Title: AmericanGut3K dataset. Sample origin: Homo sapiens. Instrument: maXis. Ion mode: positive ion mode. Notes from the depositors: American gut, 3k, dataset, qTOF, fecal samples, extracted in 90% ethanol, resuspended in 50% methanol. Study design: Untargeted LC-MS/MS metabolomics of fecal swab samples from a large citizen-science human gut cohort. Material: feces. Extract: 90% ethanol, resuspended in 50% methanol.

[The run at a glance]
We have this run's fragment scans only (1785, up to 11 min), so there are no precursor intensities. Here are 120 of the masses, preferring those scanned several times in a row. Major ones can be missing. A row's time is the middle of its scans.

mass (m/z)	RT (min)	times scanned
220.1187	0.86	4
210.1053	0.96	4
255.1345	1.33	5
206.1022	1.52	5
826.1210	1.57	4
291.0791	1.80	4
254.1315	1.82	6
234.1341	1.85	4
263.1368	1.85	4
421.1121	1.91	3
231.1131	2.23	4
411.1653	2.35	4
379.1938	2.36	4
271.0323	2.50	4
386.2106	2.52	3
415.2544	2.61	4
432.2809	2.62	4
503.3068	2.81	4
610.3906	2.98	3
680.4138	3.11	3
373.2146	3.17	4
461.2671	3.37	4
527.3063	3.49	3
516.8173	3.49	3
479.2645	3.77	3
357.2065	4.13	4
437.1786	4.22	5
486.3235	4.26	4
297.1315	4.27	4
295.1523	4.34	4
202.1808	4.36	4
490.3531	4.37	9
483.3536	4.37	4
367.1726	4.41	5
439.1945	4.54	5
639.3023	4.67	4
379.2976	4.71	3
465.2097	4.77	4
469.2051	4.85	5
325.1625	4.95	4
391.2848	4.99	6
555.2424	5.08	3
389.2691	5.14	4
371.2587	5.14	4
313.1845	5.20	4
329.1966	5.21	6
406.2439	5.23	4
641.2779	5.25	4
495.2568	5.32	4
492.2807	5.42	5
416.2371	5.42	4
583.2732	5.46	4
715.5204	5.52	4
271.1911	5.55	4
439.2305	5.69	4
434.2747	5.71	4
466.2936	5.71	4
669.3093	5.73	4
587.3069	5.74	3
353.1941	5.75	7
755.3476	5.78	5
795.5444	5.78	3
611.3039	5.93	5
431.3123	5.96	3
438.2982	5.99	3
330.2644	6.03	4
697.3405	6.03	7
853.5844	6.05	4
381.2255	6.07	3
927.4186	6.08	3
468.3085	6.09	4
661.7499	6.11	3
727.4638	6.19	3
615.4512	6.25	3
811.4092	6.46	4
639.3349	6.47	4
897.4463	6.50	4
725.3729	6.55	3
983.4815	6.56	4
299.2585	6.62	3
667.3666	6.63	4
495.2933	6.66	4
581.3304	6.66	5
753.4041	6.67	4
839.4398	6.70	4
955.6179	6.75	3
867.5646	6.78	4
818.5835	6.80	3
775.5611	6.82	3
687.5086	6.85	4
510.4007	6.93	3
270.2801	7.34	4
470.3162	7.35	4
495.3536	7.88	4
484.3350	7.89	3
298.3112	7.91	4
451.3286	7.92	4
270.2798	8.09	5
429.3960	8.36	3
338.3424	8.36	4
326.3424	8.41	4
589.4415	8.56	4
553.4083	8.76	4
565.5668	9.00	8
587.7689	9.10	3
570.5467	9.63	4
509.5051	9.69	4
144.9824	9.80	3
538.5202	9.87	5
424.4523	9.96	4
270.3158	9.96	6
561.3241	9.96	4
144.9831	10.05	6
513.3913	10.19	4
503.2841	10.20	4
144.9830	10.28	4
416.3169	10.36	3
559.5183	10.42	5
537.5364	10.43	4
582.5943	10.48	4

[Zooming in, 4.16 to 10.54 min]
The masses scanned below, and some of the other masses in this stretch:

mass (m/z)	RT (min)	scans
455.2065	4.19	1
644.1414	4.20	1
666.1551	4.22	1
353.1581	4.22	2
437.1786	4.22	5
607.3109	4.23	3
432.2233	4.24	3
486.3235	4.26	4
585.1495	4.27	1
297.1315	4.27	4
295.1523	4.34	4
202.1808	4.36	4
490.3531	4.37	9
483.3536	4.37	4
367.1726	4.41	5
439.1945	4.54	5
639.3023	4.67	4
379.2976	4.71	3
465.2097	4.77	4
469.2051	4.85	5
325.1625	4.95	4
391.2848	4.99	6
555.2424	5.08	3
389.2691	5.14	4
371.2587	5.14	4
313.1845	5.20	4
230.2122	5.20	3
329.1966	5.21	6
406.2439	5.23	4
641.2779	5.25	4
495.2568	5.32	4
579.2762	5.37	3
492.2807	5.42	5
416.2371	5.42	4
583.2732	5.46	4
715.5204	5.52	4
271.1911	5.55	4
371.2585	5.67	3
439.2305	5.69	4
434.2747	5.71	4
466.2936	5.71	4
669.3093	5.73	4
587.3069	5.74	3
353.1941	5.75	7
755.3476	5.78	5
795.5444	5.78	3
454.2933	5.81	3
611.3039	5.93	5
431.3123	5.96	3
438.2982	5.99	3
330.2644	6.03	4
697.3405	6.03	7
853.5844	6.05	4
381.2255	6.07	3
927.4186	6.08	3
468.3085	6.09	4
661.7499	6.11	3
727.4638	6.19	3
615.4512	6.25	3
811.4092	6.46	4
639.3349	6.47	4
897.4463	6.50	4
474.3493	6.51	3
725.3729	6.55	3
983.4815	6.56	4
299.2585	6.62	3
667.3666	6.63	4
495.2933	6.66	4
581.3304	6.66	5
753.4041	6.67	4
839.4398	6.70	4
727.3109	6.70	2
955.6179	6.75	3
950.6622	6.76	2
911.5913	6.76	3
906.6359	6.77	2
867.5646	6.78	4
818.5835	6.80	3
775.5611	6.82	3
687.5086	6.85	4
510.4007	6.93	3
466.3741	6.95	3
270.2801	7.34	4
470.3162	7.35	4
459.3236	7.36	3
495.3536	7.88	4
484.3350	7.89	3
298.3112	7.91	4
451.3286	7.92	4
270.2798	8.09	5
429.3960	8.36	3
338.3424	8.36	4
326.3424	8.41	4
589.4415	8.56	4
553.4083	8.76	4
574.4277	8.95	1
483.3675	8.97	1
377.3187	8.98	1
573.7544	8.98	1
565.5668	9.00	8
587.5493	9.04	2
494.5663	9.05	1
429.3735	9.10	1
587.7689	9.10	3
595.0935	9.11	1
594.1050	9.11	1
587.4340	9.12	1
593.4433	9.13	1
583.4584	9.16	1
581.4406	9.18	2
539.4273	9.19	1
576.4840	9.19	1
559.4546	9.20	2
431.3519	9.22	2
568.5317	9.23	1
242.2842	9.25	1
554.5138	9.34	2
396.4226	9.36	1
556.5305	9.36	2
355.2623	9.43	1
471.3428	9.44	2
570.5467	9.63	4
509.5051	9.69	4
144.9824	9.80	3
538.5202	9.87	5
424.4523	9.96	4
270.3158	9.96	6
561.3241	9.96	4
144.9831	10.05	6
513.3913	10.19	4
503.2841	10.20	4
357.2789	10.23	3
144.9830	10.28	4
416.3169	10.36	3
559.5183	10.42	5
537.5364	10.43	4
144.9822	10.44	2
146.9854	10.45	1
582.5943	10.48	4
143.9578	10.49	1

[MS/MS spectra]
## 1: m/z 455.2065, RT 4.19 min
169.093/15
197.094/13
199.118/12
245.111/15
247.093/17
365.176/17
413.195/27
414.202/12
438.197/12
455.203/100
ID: Best ion formula, uncertain: C26H31O7+. This scan alone may not settle the call.

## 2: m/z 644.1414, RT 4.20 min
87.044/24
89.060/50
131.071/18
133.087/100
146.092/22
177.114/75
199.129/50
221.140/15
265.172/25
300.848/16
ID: Best ion formula, uncertain: C26H30NO18+. This scan alone may not settle the call.

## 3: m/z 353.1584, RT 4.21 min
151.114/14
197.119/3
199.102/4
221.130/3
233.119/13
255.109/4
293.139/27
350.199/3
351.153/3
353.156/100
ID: Best ion formula, uncertain: C16H26NaO7+. This scan alone may not settle the call.

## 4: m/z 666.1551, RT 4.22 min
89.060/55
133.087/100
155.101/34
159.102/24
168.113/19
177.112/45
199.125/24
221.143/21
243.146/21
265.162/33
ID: Fragments with one fitting formula: 159.102 C8H15O3+, 89.060 C4H9O2+.

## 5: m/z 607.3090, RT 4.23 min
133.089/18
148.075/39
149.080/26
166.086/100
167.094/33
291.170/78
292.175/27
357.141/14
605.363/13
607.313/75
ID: Best ion formula, uncertain: C33H43N4O7+. This scan alone may not settle the call.
Peaks: m/z 148.075 C9H10NO+; m/z 149.080 C6H13O4+; m/z 166.086 C9H12NO2+; m/z 167.094 C9H13NO2+•; m/z 291.170 C16H23N2O3+; m/z 357.141 C14H21N4O7+; m/z 607.313 C33H43N4O7+ precursor

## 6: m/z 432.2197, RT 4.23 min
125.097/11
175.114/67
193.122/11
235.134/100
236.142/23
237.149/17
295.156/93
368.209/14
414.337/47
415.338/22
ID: Best ion formula, uncertain: C20H34NO9+. This scan alone may not settle the call.
Peaks: m/z 193.122 C12H17O2+; m/z 235.134 C17H17N+•; m/z 236.142 C17H18N+; m/z 237.149 C14H21O3+; m/z 295.156 C19H21NO2+•

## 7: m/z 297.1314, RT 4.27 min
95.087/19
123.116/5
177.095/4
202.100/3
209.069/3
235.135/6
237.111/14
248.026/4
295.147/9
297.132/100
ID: Best ion formula, uncertain: C13H22NaO6+. This scan alone may not settle the call.

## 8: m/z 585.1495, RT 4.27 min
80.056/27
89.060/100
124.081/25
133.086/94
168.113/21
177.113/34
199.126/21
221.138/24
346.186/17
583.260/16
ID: Fragments with one fitting formula: 89.060 C4H9O2+.

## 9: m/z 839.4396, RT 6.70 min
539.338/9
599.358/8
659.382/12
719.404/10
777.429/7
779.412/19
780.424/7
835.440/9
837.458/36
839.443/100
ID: Best ion formula, uncertain: C41H68NaO16+. This scan alone may not settle the call.

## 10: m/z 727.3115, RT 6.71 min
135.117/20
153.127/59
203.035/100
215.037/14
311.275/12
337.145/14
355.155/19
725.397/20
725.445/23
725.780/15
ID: Best ion formula, uncertain: C42H47O11+.

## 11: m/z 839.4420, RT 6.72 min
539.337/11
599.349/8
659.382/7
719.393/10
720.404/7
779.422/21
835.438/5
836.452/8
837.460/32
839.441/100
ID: Best ion formula, uncertain: C41H68NaO16+. This scan alone may not settle the call.

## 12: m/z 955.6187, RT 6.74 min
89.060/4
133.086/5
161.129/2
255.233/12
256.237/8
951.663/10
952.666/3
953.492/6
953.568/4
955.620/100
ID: The ion is C46H92NaO18+. Another ion of the same compound would help confirm this.

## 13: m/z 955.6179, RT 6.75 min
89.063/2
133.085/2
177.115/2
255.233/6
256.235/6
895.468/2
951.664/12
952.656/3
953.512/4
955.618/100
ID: The ion is C46H92NaO18+. Another ion of the same compound would help confirm this.

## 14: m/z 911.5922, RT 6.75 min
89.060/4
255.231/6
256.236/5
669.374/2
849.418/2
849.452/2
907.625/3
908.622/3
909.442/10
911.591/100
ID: The ion is C44H88NaO17+. Another ion of the same compound would help confirm this.

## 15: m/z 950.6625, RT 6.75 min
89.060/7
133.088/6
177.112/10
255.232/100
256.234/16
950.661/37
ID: Likely CCCCCCCCCCCCCC(=O)OCCOCCOCCOCCOCCOCCOCCOCCOCCOCCOCCOCCOCCOCCOCCOCCO or a close isomer (C46H92O18, [M+NH4]+). Class: Fatty Acyls.
Peaks: m/z 89.060 C4H9O2+; m/z 255.232 C16H31O2+; m/z 950.661 C46H96NO18+ precursor

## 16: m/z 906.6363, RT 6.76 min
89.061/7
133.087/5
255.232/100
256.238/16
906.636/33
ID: Likely CCCCCCCCCCCCCC(=O)OCCOCCOCCOCCOCCOCCOCCOCCOCCOCCOCCOCCOCCOCCOCCO or a close isomer (C44H88O17, [M+NH4]+). Class: Fatty Acyls.
Peaks: m/z 255.232 C16H31O2+; m/z 906.636 C44H92NO17+ precursor

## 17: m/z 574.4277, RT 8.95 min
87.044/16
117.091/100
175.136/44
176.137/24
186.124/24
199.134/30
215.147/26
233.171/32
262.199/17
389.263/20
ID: Fragments with one fitting formula: 87.044 C4H7O2+.

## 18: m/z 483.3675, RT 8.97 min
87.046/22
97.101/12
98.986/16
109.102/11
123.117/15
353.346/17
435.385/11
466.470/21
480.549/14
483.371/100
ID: Fragments with one fitting formula: 123.117 C9H15+, 109.102 C8H13+, 97.101 C7H13+.

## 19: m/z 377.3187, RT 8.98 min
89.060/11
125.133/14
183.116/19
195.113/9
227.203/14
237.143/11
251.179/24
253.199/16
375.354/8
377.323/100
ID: Fragments with one fitting formula: 89.060 C4H9O2+.

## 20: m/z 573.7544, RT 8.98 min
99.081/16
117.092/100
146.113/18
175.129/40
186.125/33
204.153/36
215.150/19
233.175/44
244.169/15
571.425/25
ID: Fragments with one fitting formula: 99.081 C6H11O+.

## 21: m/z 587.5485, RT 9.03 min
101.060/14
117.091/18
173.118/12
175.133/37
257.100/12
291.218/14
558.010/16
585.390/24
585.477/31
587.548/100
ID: Best ion formula, uncertain: C36H72N2NaO2+. Another ion of the same compound would help confirm this.

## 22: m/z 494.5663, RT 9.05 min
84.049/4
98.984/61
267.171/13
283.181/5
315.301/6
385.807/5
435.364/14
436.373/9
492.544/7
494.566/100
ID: Best ion formula, uncertain: C34H72N+. This scan alone may not settle the call.

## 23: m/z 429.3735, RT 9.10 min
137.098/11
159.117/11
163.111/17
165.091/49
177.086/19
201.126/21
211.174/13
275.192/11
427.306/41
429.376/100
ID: Fragments with one fitting formula: 165.091 C10H13O2+, 159.117 C12H15+.

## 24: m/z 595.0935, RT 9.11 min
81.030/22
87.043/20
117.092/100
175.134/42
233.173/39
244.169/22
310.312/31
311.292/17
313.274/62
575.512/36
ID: Fragments with one fitting formula: 117.092 C6H13O2+, 87.043 C4H7O2+.

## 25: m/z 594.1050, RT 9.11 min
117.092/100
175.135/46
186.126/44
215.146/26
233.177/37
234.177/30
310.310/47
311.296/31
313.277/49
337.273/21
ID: Unassigned.

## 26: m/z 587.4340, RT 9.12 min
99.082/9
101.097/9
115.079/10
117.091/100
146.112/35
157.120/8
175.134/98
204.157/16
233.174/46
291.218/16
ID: Best ion formula, uncertain: C36H59O6+. This scan alone may not settle the call.

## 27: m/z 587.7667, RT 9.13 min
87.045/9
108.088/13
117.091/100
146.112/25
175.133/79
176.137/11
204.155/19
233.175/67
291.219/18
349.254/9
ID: Fragments with one fitting formula: 117.091 C6H13O2+.

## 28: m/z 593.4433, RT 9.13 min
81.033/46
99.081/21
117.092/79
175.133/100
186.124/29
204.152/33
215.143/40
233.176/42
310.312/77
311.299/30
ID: Fragments with one fitting formula: 99.081 C6H11O+.

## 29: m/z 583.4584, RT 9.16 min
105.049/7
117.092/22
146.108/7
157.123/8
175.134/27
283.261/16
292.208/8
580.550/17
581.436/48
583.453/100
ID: Fragments with one fitting formula: 157.123 C9H17O2+.

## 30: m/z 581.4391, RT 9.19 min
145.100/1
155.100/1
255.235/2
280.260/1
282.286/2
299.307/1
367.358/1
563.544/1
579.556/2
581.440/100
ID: Best ion formula, uncertain: C32H62NaO7+. This scan alone may not settle the call.

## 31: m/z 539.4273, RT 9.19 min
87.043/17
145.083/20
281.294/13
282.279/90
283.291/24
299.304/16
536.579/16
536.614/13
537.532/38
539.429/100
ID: Best ion formula, uncertain: C30H60NaO6+. Another ion of the same compound would help confirm this. Some main peaks are unassigned, so the spectrum may be mixed.

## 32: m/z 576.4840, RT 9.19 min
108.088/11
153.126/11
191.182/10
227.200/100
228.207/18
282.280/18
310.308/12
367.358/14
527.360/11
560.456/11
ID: Best ion formula, uncertain: C32H66NO7+. This scan alone may not settle the call.
Ranked candidates for C32H62O7 [M+NH4]+: CCCCCCCCCCCC(=O)OCCOCCOCCOCCOC(=O)CCCCCCCCCCC (13%); something else (87%)
Peaks: m/z 227.200 C14H27O2+; m/z 282.280 C18H36NO+; m/z 367.358 C24H47O2+

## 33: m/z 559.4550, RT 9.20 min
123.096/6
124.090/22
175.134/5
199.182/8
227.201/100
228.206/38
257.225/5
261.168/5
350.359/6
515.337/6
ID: Best ion formula, uncertain: C32H63O7+.
Ranked candidates for C32H62O7 [M+H]+: CCCCCCCCCCCC(=O)OCCOCCOCCOCCOC(=O)CCCCCCCCCCC (14%); something else (86%)
Peaks: m/z 227.201 C14H27O2+; m/z 257.225 C19H29+; m/z 261.168 C13H25O5+

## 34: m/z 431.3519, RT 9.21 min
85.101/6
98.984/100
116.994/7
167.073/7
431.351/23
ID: Best ion formula, uncertain: C28H47O3+. This scan alone may not settle the call. Some main peaks are unassigned, so the spectrum may be mixed.

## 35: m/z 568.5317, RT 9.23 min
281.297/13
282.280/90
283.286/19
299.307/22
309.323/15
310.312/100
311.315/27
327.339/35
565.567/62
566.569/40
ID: Best ion formula, uncertain: C35H70NO4+.

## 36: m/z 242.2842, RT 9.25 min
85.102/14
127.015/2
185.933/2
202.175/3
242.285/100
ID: The ion is C16H36N+. This scan alone may not settle the call.

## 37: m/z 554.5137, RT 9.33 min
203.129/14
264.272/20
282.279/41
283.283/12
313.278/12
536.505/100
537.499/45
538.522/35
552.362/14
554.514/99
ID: Probably Cer 34:1;O3, C34H67NO4, as [M+H]+.

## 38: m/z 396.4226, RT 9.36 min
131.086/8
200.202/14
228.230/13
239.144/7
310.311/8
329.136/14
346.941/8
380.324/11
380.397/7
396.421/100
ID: Best ion formula, uncertain: C26H54NO+. This scan alone may not settle the call.

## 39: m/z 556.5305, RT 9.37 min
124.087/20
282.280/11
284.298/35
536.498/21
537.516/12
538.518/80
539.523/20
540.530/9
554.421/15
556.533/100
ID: The ion is C34H70NO4+.

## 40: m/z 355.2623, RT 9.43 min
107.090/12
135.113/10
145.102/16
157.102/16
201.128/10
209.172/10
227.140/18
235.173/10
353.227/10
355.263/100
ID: Best ion formula, uncertain: C24H35O2+.

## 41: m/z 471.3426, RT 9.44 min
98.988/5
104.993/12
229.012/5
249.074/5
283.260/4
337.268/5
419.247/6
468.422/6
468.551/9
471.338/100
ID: No annotation.

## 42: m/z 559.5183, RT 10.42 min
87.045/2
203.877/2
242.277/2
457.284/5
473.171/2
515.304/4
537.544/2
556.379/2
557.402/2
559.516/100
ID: Best ion formula, uncertain: C34H68N2NaO2+. Another ion of the same compound would help confirm this.

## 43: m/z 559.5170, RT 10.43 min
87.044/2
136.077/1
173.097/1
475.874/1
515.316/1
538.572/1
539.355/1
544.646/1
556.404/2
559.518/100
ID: Best ion formula, uncertain: C34H68N2NaO2+. Another ion of the same compound would help confirm this.

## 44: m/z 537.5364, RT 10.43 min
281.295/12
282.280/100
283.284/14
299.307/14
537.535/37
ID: [M+H]+ of C34H68N2O2; a weak lead is N-[2-(hexadecanoylamino)ethyl]hexadecanamide, CCCCCCCCCCCCCCCC(=O)NCCNC(=O)CCCCCCCCCCCCCCC or something close to it. Class: Fatty Acyls. This scan alone may not settle the call.
Peaks: m/z 281.295 C18H37N2+; m/z 282.280 C18H36NO+; m/z 299.307 C18H39N2O+; m/z 537.535 C34H69N2O2+ precursor

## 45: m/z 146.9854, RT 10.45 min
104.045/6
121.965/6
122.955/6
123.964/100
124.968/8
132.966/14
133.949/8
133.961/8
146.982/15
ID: Likely inorganic or metal-containing ion.

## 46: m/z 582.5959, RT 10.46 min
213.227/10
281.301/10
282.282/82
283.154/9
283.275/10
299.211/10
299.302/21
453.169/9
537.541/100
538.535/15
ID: Best ion formula, uncertain: C36H76N3O2+. This scan alone may not settle the call.

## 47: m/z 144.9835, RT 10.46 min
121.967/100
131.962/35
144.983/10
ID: Best ion formula, uncertain: C5H2N2NaS+. This scan alone may not settle the call. Some main peaks are unassigned, so the spectrum may be mixed.

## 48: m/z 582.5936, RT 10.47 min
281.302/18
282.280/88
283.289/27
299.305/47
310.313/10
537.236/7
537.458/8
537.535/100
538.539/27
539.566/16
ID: Likely N-[2-(hexadecanoylamino)ethyl]octadecanamide, CCCCCCCCCCCCCCCCCC(=O)NCCNC(=O)CCCCCCCCCCCCCCC or a close isomer (C36H72N2O2, [M+NH4]+).
Peaks: m/z 282.280 C18H36NO+; m/z 299.305 C18H39N2O+; m/z 537.535 C34H69N2O2+

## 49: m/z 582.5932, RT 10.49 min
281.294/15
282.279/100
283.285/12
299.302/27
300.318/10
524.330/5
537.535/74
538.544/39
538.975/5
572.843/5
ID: Likely N-[2-(hexadecanoylamino)ethyl]octadecanamide, CCCCCCCCCCCCCCCCCC(=O)NCCNC(=O)CCCCCCCCCCCCCCC or a close isomer (C36H72N2O2, [M+NH4]+).
Peaks: m/z 281.294 C18H37N2+; m/z 282.279 C18H36NO+; m/z 537.535 C34H69N2O2+

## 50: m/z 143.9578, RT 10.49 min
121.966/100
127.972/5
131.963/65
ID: Likely inorganic or metal-containing ion. This scan alone may not settle the call.

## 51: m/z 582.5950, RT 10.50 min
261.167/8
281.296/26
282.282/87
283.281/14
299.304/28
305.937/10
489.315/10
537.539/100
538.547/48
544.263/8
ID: Best ion formula, uncertain: C36H76N3O2+. This scan alone may not settle the call.

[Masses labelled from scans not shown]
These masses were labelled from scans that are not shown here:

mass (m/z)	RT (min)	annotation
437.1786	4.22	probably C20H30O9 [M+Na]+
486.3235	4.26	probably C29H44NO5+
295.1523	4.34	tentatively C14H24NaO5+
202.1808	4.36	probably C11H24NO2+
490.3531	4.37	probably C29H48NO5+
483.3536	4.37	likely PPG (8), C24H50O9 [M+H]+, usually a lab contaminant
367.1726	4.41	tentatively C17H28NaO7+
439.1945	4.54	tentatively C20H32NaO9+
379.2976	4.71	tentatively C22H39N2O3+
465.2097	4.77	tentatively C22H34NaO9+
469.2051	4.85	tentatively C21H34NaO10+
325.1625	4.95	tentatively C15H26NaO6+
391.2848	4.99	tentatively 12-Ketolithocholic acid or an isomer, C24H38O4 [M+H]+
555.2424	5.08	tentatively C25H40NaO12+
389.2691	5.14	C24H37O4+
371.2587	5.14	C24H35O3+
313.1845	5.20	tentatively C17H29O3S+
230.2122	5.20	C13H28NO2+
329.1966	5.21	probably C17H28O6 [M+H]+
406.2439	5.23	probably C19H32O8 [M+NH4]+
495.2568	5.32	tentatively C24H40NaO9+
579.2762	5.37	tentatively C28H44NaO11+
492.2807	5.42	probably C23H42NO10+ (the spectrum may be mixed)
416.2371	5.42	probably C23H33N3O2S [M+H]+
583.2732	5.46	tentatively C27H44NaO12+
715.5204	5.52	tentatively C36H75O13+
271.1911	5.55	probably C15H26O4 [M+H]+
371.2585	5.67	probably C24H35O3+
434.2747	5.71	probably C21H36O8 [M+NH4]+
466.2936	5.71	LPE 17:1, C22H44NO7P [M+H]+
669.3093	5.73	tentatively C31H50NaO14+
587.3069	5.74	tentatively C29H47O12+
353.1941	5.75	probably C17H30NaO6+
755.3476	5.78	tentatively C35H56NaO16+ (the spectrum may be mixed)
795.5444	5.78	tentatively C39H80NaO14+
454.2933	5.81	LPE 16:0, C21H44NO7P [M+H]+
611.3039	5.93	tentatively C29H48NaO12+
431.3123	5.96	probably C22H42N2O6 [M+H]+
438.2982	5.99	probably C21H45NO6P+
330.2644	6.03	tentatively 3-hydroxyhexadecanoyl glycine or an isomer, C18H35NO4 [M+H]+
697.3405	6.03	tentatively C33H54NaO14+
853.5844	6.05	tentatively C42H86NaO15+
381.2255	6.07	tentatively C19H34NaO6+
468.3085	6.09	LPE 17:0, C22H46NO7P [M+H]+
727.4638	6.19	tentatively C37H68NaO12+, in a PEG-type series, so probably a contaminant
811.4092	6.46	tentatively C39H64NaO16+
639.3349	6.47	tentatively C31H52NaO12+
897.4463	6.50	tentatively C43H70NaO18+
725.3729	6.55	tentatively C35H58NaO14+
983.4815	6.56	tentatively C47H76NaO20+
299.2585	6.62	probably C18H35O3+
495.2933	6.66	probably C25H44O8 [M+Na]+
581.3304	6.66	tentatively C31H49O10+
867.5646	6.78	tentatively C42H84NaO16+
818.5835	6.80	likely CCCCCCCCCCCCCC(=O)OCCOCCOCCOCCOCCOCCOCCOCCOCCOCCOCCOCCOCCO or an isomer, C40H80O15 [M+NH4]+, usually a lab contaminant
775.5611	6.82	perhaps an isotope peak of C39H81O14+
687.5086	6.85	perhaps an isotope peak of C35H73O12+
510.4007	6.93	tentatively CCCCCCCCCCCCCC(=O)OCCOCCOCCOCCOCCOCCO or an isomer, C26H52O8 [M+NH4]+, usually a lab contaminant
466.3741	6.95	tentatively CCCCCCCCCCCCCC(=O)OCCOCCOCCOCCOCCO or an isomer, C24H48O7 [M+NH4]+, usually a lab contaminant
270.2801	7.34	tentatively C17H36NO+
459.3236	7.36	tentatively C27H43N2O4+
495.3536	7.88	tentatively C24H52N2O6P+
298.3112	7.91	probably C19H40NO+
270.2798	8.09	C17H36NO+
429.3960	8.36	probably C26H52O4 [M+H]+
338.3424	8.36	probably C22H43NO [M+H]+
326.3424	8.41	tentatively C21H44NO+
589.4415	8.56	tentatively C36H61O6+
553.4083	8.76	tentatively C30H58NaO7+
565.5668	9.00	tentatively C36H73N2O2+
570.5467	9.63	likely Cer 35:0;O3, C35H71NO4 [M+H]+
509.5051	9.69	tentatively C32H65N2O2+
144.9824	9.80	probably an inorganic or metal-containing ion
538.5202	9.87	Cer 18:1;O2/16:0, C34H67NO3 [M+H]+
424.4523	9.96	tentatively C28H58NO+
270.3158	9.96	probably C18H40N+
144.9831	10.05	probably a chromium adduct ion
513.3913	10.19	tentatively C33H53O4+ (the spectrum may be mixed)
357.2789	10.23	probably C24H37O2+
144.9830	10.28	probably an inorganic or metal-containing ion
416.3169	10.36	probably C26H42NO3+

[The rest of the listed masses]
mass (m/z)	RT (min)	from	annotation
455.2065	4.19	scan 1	tentatively C26H31O7+
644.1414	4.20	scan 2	tentatively C26H30NO18+
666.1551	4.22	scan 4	unknown
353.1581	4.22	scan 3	tentatively C16H26NaO7+
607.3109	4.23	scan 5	tentatively C33H43N4O7+
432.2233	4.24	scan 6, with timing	probably [M+NH4]+ of the molecule that gives 437.1786 (C20H30O9)
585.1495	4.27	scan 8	unknown
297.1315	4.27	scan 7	tentatively C13H22NaO6+
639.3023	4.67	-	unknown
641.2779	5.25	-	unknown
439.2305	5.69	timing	probably [M+Na]+ of the molecule that gives 434.2747 (C21H36O8)
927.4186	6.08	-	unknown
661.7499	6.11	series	likely an ethoxylated polymer, one of a series with steps of C2H4O
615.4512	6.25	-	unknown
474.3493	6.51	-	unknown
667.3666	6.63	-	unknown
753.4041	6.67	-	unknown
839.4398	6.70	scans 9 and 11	tentatively C41H68NaO16+
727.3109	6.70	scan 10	tentatively C42H47O11+
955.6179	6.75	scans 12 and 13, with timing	probably [M+Na]+ of the molecule that gives 950.6622 (C46H92O18), usually a lab contaminant
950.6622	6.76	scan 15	likely CCCCCCCCCCCCCC(=O)OCCOCCOCCOCCOCCOCCOCCOCCOCCOCCOCCOCCOCCOCCOCCOCCO or an isomer, C46H92O18 [M+NH4]+, usually a lab contaminant
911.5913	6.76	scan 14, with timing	probably [M+Na]+ of the molecule that gives 906.6359 (C44H88O17), usually a lab contaminant
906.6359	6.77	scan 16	likely CCCCCCCCCCCCCC(=O)OCCOCCOCCOCCOCCOCCOCCOCCOCCOCCOCCOCCOCCOCCOCCO or an isomer, C44H88O17 [M+NH4]+, usually a lab contaminant
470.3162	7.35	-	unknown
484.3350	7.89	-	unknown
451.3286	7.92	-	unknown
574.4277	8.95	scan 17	unknown
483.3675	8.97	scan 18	unknown
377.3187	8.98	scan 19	unknown
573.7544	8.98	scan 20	unknown
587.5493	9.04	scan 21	tentatively C36H72N2NaO2+
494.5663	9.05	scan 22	tentatively C34H72N+
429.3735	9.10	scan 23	unknown
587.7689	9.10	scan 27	unknown
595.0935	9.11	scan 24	unknown
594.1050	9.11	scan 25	unknown
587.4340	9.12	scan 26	tentatively C36H59O6+
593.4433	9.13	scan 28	unknown
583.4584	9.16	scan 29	unknown
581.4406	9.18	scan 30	tentatively C32H62NaO7+
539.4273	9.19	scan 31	tentatively C30H60NaO6+ (the spectrum may be mixed)
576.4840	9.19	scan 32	tentatively C32H66NO7+
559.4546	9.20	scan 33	tentatively C32H63O7+
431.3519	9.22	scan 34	tentatively C28H47O3+ (the spectrum may be mixed)
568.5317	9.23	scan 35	tentatively C35H70NO4+
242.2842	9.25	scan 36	probably C16H36N+
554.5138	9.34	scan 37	likely Cer 34:1;O3, C34H67NO4 [M+H]+
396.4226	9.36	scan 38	tentatively C26H54NO+
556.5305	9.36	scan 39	probably C34H70NO4+
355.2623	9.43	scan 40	tentatively C24H35O2+
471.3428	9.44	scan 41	unknown
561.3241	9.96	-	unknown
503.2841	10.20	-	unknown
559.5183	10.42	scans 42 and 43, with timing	probably [M+Na]+ of the molecule that gives 537.5364 (tentatively N-[2-(hexadecanoylamino)ethyl]hexadecanamide or an isomer), usually a lab contaminant
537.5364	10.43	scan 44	tentatively N-[2-(hexadecanoylamino)ethyl]hexadecanamide or an isomer, C34H68N2O2 [M+H]+, usually a lab contaminant
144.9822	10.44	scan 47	tentatively C5H2N2NaS+ (the spectrum may be mixed)
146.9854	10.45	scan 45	probably an inorganic or metal-containing ion
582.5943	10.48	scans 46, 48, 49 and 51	likely N-[2-(hexadecanoylamino)ethyl]octadecanamide or an isomer, C36H72N2O2 [M+NH4]+, usually a lab contaminant
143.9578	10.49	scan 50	probably an inorganic or metal-containing ion

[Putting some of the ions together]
- At 4.22 min, 2 masses probably come from one molecule, C20H30O9: 437.1786 [M+Na]+ and 432.2233 [M+NH4]+.
- At 5.71 min, 2 masses probably come from one molecule, C21H36O8: 434.2747 [M+NH4]+ and 439.2305 [M+Na]+.
- At 6.76 min, 2 masses probably come from one molecule, likely CCCCCCCCCCCCCC(=O)OCCOCCOCCOCCOCCOCCOCCOCCOCCOCCOCCOCCOCCOCCOCCOCCO or an isomer (C46H92O18), usually a lab contaminant: 950.6622 [M+NH4]+ and 955.6179 [M+Na]+.
- At 6.77 min, 2 masses probably come from one molecule, likely CCCCCCCCCCCCCC(=O)OCCOCCOCCOCCOCCOCCOCCOCCOCCOCCOCCOCCOCCOCCOCCO or an isomer (C44H88O17), usually a lab contaminant: 906.6359 [M+NH4]+ and 911.5913 [M+Na]+.
- At 10.43 min, 2 masses probably come from one molecule, tentatively N-[2-(hexadecanoylamino)ethyl]hexadecanamide or an isomer (C34H68N2O2), usually a lab contaminant: 537.5364 [M+H]+ and 559.5183 [M+Na]+.